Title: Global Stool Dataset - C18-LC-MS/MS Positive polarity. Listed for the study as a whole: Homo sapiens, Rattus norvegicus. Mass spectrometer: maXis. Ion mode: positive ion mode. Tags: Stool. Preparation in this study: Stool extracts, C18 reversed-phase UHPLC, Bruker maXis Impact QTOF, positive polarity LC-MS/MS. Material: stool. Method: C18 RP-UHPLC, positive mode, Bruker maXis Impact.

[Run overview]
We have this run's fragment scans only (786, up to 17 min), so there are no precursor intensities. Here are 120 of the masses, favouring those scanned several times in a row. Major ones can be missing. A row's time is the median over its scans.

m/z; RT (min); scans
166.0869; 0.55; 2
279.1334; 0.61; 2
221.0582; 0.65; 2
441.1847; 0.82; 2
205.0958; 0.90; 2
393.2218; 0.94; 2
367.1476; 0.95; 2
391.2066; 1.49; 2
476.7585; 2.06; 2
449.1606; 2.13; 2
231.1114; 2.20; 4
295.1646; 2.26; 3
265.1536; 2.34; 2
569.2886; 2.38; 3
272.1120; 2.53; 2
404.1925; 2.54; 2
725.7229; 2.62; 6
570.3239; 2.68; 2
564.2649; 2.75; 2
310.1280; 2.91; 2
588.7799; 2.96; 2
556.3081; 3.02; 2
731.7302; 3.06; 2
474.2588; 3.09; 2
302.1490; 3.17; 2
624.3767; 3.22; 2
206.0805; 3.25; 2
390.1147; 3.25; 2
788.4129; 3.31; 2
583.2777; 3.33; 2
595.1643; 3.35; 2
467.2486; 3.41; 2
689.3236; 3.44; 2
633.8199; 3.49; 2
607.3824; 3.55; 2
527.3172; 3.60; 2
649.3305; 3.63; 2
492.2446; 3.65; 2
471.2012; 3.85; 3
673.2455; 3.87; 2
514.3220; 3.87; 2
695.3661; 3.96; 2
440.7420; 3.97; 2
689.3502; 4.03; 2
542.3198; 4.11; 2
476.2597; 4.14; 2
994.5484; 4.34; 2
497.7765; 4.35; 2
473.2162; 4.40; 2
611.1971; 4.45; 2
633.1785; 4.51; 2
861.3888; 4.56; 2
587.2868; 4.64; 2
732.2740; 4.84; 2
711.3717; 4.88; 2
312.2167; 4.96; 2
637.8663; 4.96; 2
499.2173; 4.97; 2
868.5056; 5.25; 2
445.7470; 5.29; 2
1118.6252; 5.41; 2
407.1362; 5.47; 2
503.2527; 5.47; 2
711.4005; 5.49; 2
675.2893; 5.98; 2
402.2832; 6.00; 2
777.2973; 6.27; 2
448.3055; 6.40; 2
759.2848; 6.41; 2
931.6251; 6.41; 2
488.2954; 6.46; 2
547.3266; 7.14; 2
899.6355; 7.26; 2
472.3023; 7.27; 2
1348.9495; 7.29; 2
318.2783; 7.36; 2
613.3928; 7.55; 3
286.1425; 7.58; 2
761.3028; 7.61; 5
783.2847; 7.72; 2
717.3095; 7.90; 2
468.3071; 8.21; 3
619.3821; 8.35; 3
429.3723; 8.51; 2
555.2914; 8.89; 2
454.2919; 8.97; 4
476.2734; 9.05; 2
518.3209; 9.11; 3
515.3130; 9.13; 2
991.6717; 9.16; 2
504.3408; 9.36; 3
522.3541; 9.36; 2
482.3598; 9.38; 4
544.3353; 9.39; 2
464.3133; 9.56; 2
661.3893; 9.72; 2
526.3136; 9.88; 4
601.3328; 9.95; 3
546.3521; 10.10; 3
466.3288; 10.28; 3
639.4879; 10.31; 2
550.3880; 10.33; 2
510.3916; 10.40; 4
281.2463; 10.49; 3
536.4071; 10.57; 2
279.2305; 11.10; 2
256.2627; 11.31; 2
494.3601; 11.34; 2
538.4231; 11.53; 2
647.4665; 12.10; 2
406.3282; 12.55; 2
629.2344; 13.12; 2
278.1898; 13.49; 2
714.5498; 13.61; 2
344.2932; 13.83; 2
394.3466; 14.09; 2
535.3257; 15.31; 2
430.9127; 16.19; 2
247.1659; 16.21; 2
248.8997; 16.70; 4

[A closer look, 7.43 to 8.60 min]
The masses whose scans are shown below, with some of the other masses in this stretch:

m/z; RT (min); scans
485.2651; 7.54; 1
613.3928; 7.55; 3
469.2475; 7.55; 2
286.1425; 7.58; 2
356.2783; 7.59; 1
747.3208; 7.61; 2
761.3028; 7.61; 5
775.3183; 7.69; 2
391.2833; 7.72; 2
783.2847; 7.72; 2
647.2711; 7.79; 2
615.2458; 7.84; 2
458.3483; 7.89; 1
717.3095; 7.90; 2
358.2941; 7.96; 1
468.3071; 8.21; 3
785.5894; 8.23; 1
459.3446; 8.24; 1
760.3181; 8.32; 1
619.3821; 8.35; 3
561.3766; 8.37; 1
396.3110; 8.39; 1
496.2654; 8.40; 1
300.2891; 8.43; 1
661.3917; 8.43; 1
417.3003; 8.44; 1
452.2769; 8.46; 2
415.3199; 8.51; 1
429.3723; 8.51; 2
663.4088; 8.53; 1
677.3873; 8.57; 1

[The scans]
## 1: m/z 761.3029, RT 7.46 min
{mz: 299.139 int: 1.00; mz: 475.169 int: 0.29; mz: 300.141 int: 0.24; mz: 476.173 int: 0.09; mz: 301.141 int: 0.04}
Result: Tentatively Bilirubin glucuronide, C=CC1=C(C)C(=Cc2[nH]c(Cc3[nH]c(C=C4NC(=O)C(C)=C4C=C)c(C)c3CCC(=O)O)c(CCC(=O)OC3OC(C(=O)O)C(O)C(O)C3O)c2C)NC1=O or a related isomer (C39H44N4O12, [M+H]+). Class: Tetrapyrroles and derivatives.
Ranked candidates for C39H44N4O12 [M+H]+:
Bilirubin glucuronide, C=CC1=C(C)C(=Cc2[nH]c(Cc3[nH]c(C=C4NC(=O)C(C)=C4C=C)c(C)c3CCC(=O)O)c(CCC(=O)OC3OC(C(=O)O)C(O)C(O)C3O)c2C)NC1=O (23%)
mono(glucosyluronic acid)bilirubin, C=CC1=C(C)C(=Cc2[nH]c(Cc3[nH]c(C=C4NC(=O)C(C)=C4C=C)c(C)c3CCC(=O)OC3OC(C(=O)O)C(O)C(O)C3O)c(CCC(=O)O)c2C)NC1=O (21%)
C=CC1=C(C)C(=Cc2[nH]c(Cc3[nH]c(C=C4NC(=O)C(C)=C4C=C)c(C)c3CCC(=O)O)c(CCC(=O)OC3C(O)C(O)OC(C(=O)O)C3O)c2C)NC1=O (3%)
C=CC1=C(C)C(=Cc2[nH]c(Cc3[nH]c(C=C4NC(=O)C(C)=C4C=C)c(C)c3CCC(=O)O)c(CCC(=O)OC3C(O)OC(C(=O)O)C(O)C3O)c2C)NC1=O (3%)
something else (50%)
Peak formulas, by exact mass:
299.139: C17H19N2O3+
475.169: C23H27N2O9+

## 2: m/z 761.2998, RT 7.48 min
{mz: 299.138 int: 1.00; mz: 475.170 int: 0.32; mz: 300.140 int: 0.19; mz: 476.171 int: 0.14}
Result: Tentatively Bilirubin glucuronide, C=CC1=C(C)C(=Cc2[nH]c(Cc3[nH]c(C=C4NC(=O)C(C)=C4C=C)c(C)c3CCC(=O)O)c(CCC(=O)OC3OC(C(=O)O)C(O)C(O)C3O)c2C)NC1=O or a related isomer (C39H44N4O12, [M+H]+). Class: Tetrapyrroles and derivatives.
Ranked candidates for C39H44N4O12 [M+H]+:
Bilirubin glucuronide, C=CC1=C(C)C(=Cc2[nH]c(Cc3[nH]c(C=C4NC(=O)C(C)=C4C=C)c(C)c3CCC(=O)O)c(CCC(=O)OC3OC(C(=O)O)C(O)C(O)C3O)c2C)NC1=O (23%)
mono(glucosyluronic acid)bilirubin, C=CC1=C(C)C(=Cc2[nH]c(Cc3[nH]c(C=C4NC(=O)C(C)=C4C=C)c(C)c3CCC(=O)OC3OC(C(=O)O)C(O)C(O)C3O)c(CCC(=O)O)c2C)NC1=O (21%)
C=CC1=C(C)C(=Cc2[nH]c(Cc3[nH]c(C=C4NC(=O)C(C)=C4C=C)c(C)c3CCC(=O)O)c(CCC(=O)OC3C(O)C(O)OC(C(=O)O)C3O)c2C)NC1=O (3%)
C=CC1=C(C)C(=Cc2[nH]c(Cc3[nH]c(C=C4NC(=O)C(C)=C4C=C)c(C)c3CCC(=O)O)c(CCC(=O)OC3C(O)OC(C(=O)O)C(O)C3O)c2C)NC1=O (3%)
something else (50%)
Peak formulas, by exact mass:
299.138: C17H19N2O3+
475.170: C23H27N2O9+

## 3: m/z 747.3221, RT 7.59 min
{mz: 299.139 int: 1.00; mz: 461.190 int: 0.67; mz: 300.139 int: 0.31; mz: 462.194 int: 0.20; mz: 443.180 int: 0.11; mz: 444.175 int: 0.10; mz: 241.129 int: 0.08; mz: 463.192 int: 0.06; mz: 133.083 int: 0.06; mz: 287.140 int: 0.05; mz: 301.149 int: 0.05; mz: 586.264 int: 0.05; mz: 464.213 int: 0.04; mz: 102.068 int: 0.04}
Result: Tentatively C=CC1=C(C)C(=Cc2[nH]c(Cc3[nH]c(C=C4NC(=O)C(C)=C4C=C)c(C)c3CCC(=O)OCC3OC(O)C(O)C(O)C3O)c(CCC(=O)O)c2C)NC1=O or a related isomer (C39H46N4O11, [M+H]+). A better scan would help confirm this.
Ranked candidates for C39H46N4O11 [M+H]+:
C=CC1=C(C)C(=Cc2[nH]c(Cc3[nH]c(C=C4NC(=O)C(C)=C4C=C)c(C)c3CCC(=O)OCC3OC(O)C(O)C(O)C3O)c(CCC(=O)O)c2C)NC1=O (7%)
C=CC1=C(C)C(=Cc2[nH]c(Cc3[nH]c(C=C4NC(=O)C(C)=C4C=C)c(C)c3CCC(=O)O)c(CCC(=O)OC3OC(CO)C(O)C(O)C3O)c2C)NC1=O (6%)
something else (87%)
Peak formulas, by exact mass:
241.129: C10H17N4O3+
299.139: C17H19N2O3+
443.180: C23H27N2O7+
444.175: C22H26N3O7+
461.190: C23H29N2O8+
464.213: C20H34NO11+
586.264: C31H40NO10+

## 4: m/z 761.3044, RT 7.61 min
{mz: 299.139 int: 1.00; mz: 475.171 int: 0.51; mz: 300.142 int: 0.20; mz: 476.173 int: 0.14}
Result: Tentatively Bilirubin glucuronide, C=CC1=C(C)C(=Cc2[nH]c(Cc3[nH]c(C=C4NC(=O)C(C)=C4C=C)c(C)c3CCC(=O)O)c(CCC(=O)OC3OC(C(=O)O)C(O)C(O)C3O)c2C)NC1=O or a related isomer (C39H44N4O12, [M+H]+). Class: Tetrapyrroles and derivatives.
Ranked candidates for C39H44N4O12 [M+H]+:
Bilirubin glucuronide, C=CC1=C(C)C(=Cc2[nH]c(Cc3[nH]c(C=C4NC(=O)C(C)=C4C=C)c(C)c3CCC(=O)O)c(CCC(=O)OC3OC(C(=O)O)C(O)C(O)C3O)c2C)NC1=O (23%)
mono(glucosyluronic acid)bilirubin, C=CC1=C(C)C(=Cc2[nH]c(Cc3[nH]c(C=C4NC(=O)C(C)=C4C=C)c(C)c3CCC(=O)OC3OC(C(=O)O)C(O)C(O)C3O)c(CCC(=O)O)c2C)NC1=O (21%)
C=CC1=C(C)C(=Cc2[nH]c(Cc3[nH]c(C=C4NC(=O)C(C)=C4C=C)c(C)c3CCC(=O)O)c(CCC(=O)OC3C(O)C(O)OC(C(=O)O)C3O)c2C)NC1=O (3%)
C=CC1=C(C)C(=Cc2[nH]c(Cc3[nH]c(C=C4NC(=O)C(C)=C4C=C)c(C)c3CCC(=O)O)c(CCC(=O)OC3C(O)OC(C(=O)O)C(O)C3O)c2C)NC1=O (3%)
something else (50%)
Peak formulas, by exact mass:
299.139: C17H19N2O3+

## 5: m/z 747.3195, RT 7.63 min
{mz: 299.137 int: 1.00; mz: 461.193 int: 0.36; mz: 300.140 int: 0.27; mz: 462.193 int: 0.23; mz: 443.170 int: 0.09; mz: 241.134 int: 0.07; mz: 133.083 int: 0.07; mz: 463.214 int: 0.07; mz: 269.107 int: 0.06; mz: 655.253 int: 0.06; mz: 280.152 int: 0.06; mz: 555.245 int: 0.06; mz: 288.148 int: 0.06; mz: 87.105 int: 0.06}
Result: Tentatively C=CC1=C(C)C(=Cc2[nH]c(Cc3[nH]c(C=C4NC(=O)C(C)=C4C=C)c(C)c3CCC(=O)OCC3OC(O)C(O)C(O)C3O)c(CCC(=O)O)c2C)NC1=O or a related isomer (C39H46N4O11, [M+H]+). A better scan would help confirm this.
Ranked candidates for C39H46N4O11 [M+H]+:
C=CC1=C(C)C(=Cc2[nH]c(Cc3[nH]c(C=C4NC(=O)C(C)=C4C=C)c(C)c3CCC(=O)OCC3OC(O)C(O)C(O)C3O)c(CCC(=O)O)c2C)NC1=O (6%)
C=CC1=C(C)C(=Cc2[nH]c(Cc3[nH]c(C=C4NC(=O)C(C)=C4C=C)c(C)c3CCC(=O)O)c(CCC(=O)OC3OC(CO)C(O)C(O)C3O)c2C)NC1=O (6%)
something else (88%)
Peak formulas, by exact mass:
288.148: C19H18N3+
299.137: C17H19N2O3+
462.193: C20H32NO11+

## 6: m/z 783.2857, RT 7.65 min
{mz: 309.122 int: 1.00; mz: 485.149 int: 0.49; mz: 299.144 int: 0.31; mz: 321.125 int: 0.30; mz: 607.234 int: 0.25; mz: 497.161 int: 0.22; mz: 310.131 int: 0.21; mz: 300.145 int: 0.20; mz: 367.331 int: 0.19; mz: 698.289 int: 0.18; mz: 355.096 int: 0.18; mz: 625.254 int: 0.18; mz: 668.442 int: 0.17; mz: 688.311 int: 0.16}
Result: Ion formula probably C39H44N4NaO12+. A better scan would help confirm this.
Peak formulas, by exact mass:
688.311: C37H44N4O9+•

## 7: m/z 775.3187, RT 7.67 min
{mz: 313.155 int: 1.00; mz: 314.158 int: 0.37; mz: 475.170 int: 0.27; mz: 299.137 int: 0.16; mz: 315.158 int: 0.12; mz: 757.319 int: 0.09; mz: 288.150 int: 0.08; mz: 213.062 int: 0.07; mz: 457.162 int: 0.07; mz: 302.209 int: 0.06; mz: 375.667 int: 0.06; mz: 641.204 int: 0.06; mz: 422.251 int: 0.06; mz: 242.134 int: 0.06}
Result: Ion formula probably C40H47N4O12+. A better scan would help confirm this.
Peak formulas, by exact mass:
213.062: C7H9N4O4+
242.134: C7H20N3O6+
288.150: C19H18N3+
299.137: C17H19N2O3+
313.155: C18H21N2O3+
457.162: C28H25O6+
475.170: C23H27N2O9+
641.204: C30H33N4O12+

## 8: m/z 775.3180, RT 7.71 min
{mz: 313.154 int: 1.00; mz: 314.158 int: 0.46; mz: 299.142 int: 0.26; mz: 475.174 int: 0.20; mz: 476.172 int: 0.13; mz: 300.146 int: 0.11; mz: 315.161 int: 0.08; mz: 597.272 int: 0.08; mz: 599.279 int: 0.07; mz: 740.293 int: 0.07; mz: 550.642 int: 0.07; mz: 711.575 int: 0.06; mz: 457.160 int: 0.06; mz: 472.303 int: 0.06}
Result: Ion formula probably C40H47N4O12+. Class: Tetrapyrroles and derivatives.
Peak formulas, by exact mass:
313.154: C18H21N2O3+

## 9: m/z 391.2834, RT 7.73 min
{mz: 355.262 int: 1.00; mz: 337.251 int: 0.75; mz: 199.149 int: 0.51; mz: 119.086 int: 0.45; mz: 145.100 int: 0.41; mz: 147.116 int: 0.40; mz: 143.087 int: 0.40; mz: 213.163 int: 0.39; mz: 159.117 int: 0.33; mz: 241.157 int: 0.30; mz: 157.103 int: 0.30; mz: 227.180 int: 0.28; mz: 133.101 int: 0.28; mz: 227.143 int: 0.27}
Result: Likely cholic acid, CC(CCC(=O)O)C1CCC2C3C(O)CC4CC(O)CCC4(C)C3CC(O)C12C or a close isomer (C24H40O5, [M+H-H2O]+). Class: Steroids and steroid derivatives.
Ranked candidates:
cholic acid, CC(CCC(=O)O)C1CCC2C3C(O)CC4CC(O)CCC4(C)C3CC(O)C12C as [M+H-H2O]+ (5%)
Apocholic acid, CC(CCC(=O)O)C1CCC2=C3CCC4CC(O)CCC4(C)C3CC(O)C21C as [M+H]+ (4%)
3alpha,11beta,12beta-Trihydroxy-5beta-cholan-24-oic Acid, CC(CCC(=O)O)C1CCC2C3CCC4CC(O)CCC4(C)C3C(O)C(O)C12C as [M+H-H2O]+ (4%)
something else (87%)
Peak formulas, by exact mass:
119.086: C9H11+
133.101: C10H13+
145.100: C11H13+
147.116: C11H15+
159.117: C12H15+
199.149: C15H19+
213.163: C16H21+
337.251: C24H33O+ (3 H2O lost)
355.262: C24H35O2+ (2 H2O lost)

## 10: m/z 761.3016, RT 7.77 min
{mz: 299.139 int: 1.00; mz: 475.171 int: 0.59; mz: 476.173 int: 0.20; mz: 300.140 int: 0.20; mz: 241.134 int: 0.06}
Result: Tentatively Bilirubin glucuronide, C=CC1=C(C)C(=Cc2[nH]c(Cc3[nH]c(C=C4NC(=O)C(C)=C4C=C)c(C)c3CCC(=O)O)c(CCC(=O)OC3OC(C(=O)O)C(O)C(O)C3O)c2C)NC1=O or a related isomer (C39H44N4O12, [M+H]+). Class: Tetrapyrroles and derivatives.
Ranked candidates for C39H44N4O12 [M+H]+:
Bilirubin glucuronide, C=CC1=C(C)C(=Cc2[nH]c(Cc3[nH]c(C=C4NC(=O)C(C)=C4C=C)c(C)c3CCC(=O)O)c(CCC(=O)OC3OC(C(=O)O)C(O)C(O)C3O)c2C)NC1=O (23%)
mono(glucosyluronic acid)bilirubin, C=CC1=C(C)C(=Cc2[nH]c(Cc3[nH]c(C=C4NC(=O)C(C)=C4C=C)c(C)c3CCC(=O)OC3OC(C(=O)O)C(O)C(O)C3O)c(CCC(=O)O)c2C)NC1=O (21%)
C=CC1=C(C)C(=Cc2[nH]c(Cc3[nH]c(C=C4NC(=O)C(C)=C4C=C)c(C)c3CCC(=O)O)c(CCC(=O)OC3C(O)C(O)OC(C(=O)O)C3O)c2C)NC1=O (3%)
C=CC1=C(C)C(=Cc2[nH]c(Cc3[nH]c(C=C4NC(=O)C(C)=C4C=C)c(C)c3CCC(=O)O)c(CCC(=O)OC3C(O)OC(C(=O)O)C(O)C3O)c2C)NC1=O (3%)
something else (50%)
Peak formulas, by exact mass:
241.134: C15H17N2O+
299.139: C17H19N2O3+

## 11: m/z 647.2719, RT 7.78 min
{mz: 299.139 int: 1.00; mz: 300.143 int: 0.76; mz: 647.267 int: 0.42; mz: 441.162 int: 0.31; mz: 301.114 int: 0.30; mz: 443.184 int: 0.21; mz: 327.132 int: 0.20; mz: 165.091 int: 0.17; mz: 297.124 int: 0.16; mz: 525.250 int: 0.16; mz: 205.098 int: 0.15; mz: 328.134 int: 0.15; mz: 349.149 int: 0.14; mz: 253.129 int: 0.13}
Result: No formula scored well. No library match.

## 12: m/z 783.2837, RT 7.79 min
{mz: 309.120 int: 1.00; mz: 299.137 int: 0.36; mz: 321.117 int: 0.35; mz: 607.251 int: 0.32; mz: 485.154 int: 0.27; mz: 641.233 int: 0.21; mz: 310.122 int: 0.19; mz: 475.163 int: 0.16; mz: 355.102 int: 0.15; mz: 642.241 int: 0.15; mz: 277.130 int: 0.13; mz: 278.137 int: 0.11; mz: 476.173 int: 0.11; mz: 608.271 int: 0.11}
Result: Ion formula probably C39H44N4NaO12+. A better scan would help confirm this.
Peak formulas, by exact mass:
607.251: C33H36N4NaO6+

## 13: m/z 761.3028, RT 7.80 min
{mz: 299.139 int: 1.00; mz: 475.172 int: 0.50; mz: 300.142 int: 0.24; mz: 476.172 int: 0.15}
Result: Tentatively Bilirubin glucuronide, C=CC1=C(C)C(=Cc2[nH]c(Cc3[nH]c(C=C4NC(=O)C(C)=C4C=C)c(C)c3CCC(=O)O)c(CCC(=O)OC3OC(C(=O)O)C(O)C(O)C3O)c2C)NC1=O or a related isomer (C39H44N4O12, [M+H]+). Class: Tetrapyrroles and derivatives.
Ranked candidates for C39H44N4O12 [M+H]+:
Bilirubin glucuronide, C=CC1=C(C)C(=Cc2[nH]c(Cc3[nH]c(C=C4NC(=O)C(C)=C4C=C)c(C)c3CCC(=O)O)c(CCC(=O)OC3OC(C(=O)O)C(O)C(O)C3O)c2C)NC1=O (23%)
mono(glucosyluronic acid)bilirubin, C=CC1=C(C)C(=Cc2[nH]c(Cc3[nH]c(C=C4NC(=O)C(C)=C4C=C)c(C)c3CCC(=O)OC3OC(C(=O)O)C(O)C(O)C3O)c(CCC(=O)O)c2C)NC1=O (21%)
C=CC1=C(C)C(=Cc2[nH]c(Cc3[nH]c(C=C4NC(=O)C(C)=C4C=C)c(C)c3CCC(=O)O)c(CCC(=O)OC3C(O)C(O)OC(C(=O)O)C3O)c2C)NC1=O (3%)
C=CC1=C(C)C(=Cc2[nH]c(Cc3[nH]c(C=C4NC(=O)C(C)=C4C=C)c(C)c3CCC(=O)O)c(CCC(=O)OC3C(O)OC(C(=O)O)C(O)C3O)c2C)NC1=O (3%)
something else (50%)
Peak formulas, by exact mass:
299.139: C17H19N2O3+

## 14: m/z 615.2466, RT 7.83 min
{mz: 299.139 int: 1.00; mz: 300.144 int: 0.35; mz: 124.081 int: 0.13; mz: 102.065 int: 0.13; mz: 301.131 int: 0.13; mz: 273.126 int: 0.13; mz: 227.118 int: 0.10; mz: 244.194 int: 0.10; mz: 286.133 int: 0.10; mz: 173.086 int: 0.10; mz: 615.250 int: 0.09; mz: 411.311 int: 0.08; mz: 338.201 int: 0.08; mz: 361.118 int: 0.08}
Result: Fragments with one fitting formula: 102.065 C3H8N3O+. No formula scored well. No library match.

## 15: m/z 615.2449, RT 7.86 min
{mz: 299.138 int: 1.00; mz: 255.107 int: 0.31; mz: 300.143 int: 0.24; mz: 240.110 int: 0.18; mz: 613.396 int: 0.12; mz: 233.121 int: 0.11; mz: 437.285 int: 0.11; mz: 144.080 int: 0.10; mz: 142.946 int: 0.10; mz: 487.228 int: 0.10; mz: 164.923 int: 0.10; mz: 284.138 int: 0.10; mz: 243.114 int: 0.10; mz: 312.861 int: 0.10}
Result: Fragments with one fitting formula: 144.080 C10H10N+. No formula scored well. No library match.

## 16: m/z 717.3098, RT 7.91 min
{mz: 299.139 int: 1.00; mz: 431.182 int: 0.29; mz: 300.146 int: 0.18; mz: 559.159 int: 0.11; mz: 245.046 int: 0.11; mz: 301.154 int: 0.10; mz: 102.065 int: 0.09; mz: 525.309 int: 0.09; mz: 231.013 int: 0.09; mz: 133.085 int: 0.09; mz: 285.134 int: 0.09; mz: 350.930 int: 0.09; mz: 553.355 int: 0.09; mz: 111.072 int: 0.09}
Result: Fragments with one fitting formula: 102.065 C3H8N3O+. No formula scored well. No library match.

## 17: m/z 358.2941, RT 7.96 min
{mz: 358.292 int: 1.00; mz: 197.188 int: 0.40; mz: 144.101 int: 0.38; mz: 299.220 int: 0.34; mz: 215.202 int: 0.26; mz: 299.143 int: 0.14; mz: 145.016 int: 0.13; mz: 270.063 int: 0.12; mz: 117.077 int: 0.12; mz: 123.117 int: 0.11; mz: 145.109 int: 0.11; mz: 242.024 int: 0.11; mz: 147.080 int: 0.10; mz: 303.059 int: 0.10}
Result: Ion formula probably C20H40NO4+.

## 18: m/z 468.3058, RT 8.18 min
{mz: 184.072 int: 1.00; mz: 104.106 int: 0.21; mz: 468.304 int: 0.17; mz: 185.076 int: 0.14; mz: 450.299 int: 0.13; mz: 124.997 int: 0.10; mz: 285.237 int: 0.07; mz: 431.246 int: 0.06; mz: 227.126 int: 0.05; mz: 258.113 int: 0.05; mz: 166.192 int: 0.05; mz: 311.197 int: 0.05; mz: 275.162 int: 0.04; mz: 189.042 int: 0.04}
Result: LPC 14:0, C22H46NO7P, [M+H]+; lysophosphatidylcholine by its class-specific fragments.
Peak formulas, by exact mass:
104.106: C5H14NO+
184.072: C5H15NO4P+
227.126: C12H19O4+
311.197: C14H32O5P+
450.299: C22H45NO6P+ (H2O lost)
468.304: C22H47NO7P+ (precursor)

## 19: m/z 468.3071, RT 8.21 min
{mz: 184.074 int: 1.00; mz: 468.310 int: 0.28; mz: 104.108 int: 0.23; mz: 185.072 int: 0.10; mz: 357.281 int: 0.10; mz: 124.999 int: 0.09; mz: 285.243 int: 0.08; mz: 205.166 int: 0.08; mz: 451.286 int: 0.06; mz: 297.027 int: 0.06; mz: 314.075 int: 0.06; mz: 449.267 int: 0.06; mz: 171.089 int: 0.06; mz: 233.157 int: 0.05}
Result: lysophosphatidylcholine; LPC 14:0; C22H46NO7P; [M+H]+.
Peak formulas, by exact mass:
104.108: C5H14NO+
124.999: C2H6O4P+
184.074: C5H15NO4P+
285.243: C17H33O3+
468.310: C22H47NO7P+ (precursor)

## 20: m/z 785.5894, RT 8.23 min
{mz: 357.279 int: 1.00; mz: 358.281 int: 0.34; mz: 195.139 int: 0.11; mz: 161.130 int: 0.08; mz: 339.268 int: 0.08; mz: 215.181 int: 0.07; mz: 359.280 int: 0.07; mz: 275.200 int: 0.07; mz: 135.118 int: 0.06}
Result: Composition C48H81O8+; not identified further. Class: Steroids and steroid derivatives.
Peak formulas, by exact mass:
275.200: C18H27O2+
339.268: C24H35O+
357.279: C24H37O2+

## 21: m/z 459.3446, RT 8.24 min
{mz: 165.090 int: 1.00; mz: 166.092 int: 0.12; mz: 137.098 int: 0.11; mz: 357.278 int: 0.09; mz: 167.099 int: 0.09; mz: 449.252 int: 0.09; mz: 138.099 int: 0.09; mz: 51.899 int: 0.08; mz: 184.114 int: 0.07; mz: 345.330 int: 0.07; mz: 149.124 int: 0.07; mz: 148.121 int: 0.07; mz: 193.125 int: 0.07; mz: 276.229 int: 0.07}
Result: Ion formula probably C29H47O4+. Class: Prenol lipids.
Peak formulas, by exact mass:
165.090: C10H13O2+
357.278: C24H37O2+

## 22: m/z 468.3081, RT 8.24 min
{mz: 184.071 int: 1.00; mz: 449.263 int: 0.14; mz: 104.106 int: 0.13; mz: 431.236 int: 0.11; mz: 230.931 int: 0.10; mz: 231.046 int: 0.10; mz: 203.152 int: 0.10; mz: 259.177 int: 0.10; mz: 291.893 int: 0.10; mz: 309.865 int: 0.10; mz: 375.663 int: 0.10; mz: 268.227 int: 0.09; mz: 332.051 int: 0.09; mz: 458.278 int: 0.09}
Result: Lipid: LPC 14:0 (C22H46NO7P, [M+H]+).
Peak formulas, by exact mass:
104.106: C5H14NO+
268.227: C16H30NO2+

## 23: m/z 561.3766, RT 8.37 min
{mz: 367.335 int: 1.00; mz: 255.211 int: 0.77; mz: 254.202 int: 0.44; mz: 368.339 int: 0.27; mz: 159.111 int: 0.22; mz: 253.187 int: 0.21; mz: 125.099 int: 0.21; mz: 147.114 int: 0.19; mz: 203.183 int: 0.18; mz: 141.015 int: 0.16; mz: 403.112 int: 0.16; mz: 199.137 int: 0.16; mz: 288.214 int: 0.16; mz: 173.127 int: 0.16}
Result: Composition C33H53O7+; not identified further. Much of the strong signal is not assigned to this ion.

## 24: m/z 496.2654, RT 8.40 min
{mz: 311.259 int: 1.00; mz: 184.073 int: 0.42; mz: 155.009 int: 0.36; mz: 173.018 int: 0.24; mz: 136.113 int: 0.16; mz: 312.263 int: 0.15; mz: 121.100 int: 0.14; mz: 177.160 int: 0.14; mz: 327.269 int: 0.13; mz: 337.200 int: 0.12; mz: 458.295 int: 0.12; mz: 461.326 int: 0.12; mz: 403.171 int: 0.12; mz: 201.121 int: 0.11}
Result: Tentatively the lipid LPS 16:1 (C22H42NO9P, [M+H]+).

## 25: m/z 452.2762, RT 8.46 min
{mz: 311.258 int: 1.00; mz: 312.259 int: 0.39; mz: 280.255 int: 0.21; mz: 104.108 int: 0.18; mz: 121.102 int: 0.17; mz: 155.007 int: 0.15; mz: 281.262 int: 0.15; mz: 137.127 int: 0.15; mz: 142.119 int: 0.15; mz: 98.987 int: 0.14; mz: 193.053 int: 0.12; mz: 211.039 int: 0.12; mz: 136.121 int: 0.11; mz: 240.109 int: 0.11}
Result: lysophosphatidylethanolamine; LPE 16:1; C21H42NO7P; [M+H]+.
Peak formulas, by exact mass:
311.258: C19H35O3+

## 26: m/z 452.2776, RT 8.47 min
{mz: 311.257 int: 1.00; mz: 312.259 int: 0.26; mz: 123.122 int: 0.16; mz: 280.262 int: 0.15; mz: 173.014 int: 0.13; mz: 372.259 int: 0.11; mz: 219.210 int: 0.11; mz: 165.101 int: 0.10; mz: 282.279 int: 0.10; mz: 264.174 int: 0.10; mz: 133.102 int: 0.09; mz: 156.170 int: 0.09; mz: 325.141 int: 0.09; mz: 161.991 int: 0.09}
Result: Lipid: LPE 16:1 (C21H42NO7P, [M+H]+).
Peak formulas, by exact mass:
219.210: C16H27+
280.262: C18H34NO+
282.279: C18H36NO+
311.257: C19H35O3+
325.141: C13H26O7P+

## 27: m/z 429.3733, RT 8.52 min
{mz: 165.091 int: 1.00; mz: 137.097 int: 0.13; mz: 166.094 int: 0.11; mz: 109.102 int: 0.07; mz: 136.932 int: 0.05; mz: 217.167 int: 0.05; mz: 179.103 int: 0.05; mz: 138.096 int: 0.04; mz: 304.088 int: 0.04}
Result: Ion formula probably C29H49O2+.
Peak formulas, by exact mass:
109.102: C8H13+
165.091: C10H13O2+

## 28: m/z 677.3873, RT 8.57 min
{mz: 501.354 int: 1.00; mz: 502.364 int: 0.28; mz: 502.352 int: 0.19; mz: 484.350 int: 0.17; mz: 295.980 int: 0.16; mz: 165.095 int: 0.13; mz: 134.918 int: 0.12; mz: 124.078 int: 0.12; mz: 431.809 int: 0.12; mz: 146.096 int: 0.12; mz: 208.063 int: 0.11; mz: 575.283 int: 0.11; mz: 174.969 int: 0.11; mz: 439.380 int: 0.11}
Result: Ion formula probably C35H58NaO11+.

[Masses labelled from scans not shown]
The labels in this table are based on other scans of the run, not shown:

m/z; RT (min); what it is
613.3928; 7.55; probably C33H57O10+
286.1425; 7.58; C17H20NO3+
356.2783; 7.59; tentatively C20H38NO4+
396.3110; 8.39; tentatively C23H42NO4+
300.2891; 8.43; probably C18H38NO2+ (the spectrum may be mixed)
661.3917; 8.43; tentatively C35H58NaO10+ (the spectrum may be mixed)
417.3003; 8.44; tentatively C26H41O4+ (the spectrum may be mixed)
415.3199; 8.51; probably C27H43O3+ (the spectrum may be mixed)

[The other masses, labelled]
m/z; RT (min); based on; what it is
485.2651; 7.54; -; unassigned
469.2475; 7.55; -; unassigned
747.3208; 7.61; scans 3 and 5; tentatively C=CC1=C(C)C(=Cc2[nH]c(Cc3[nH]c(C=C4NC(=O)C(C)=C4C=C)c(C)c3CCC(=O)OCC3OC(O)C(O)C(O)C3O)c(CCC(=O)O)c2C)NC1=O or an isomer, C39H46N4O11 [M+H]+
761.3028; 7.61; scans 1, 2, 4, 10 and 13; tentatively Bilirubin glucuronide or an isomer, C39H44N4O12 [M+H]+
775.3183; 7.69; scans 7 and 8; tentatively C40H47N4O12+
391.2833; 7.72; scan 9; likely cholic acid or an isomer, C24H40O5 [M+H-H2O]+
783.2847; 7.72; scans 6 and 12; tentatively C39H44N4NaO12+
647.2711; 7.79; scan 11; unassigned
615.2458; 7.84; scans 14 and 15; unassigned
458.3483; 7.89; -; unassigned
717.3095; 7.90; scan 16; unassigned
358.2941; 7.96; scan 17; tentatively C20H40NO4+
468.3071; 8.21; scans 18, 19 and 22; LPC 14:0, C22H46NO7P [M+H]+
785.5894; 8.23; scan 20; C48H81O8+
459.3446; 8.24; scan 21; tentatively C29H47O4+
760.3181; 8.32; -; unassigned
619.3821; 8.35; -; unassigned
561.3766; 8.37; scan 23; probably C33H53O7+ (the spectrum may be mixed)
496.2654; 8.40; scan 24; tentatively LPS 16:1, C22H42NO9P [M+H]+
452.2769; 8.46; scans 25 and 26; LPE 16:1, C21H42NO7P [M+H]+
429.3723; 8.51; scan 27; tentatively C29H49O2+
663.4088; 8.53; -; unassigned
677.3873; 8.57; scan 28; tentatively C35H58NaO11+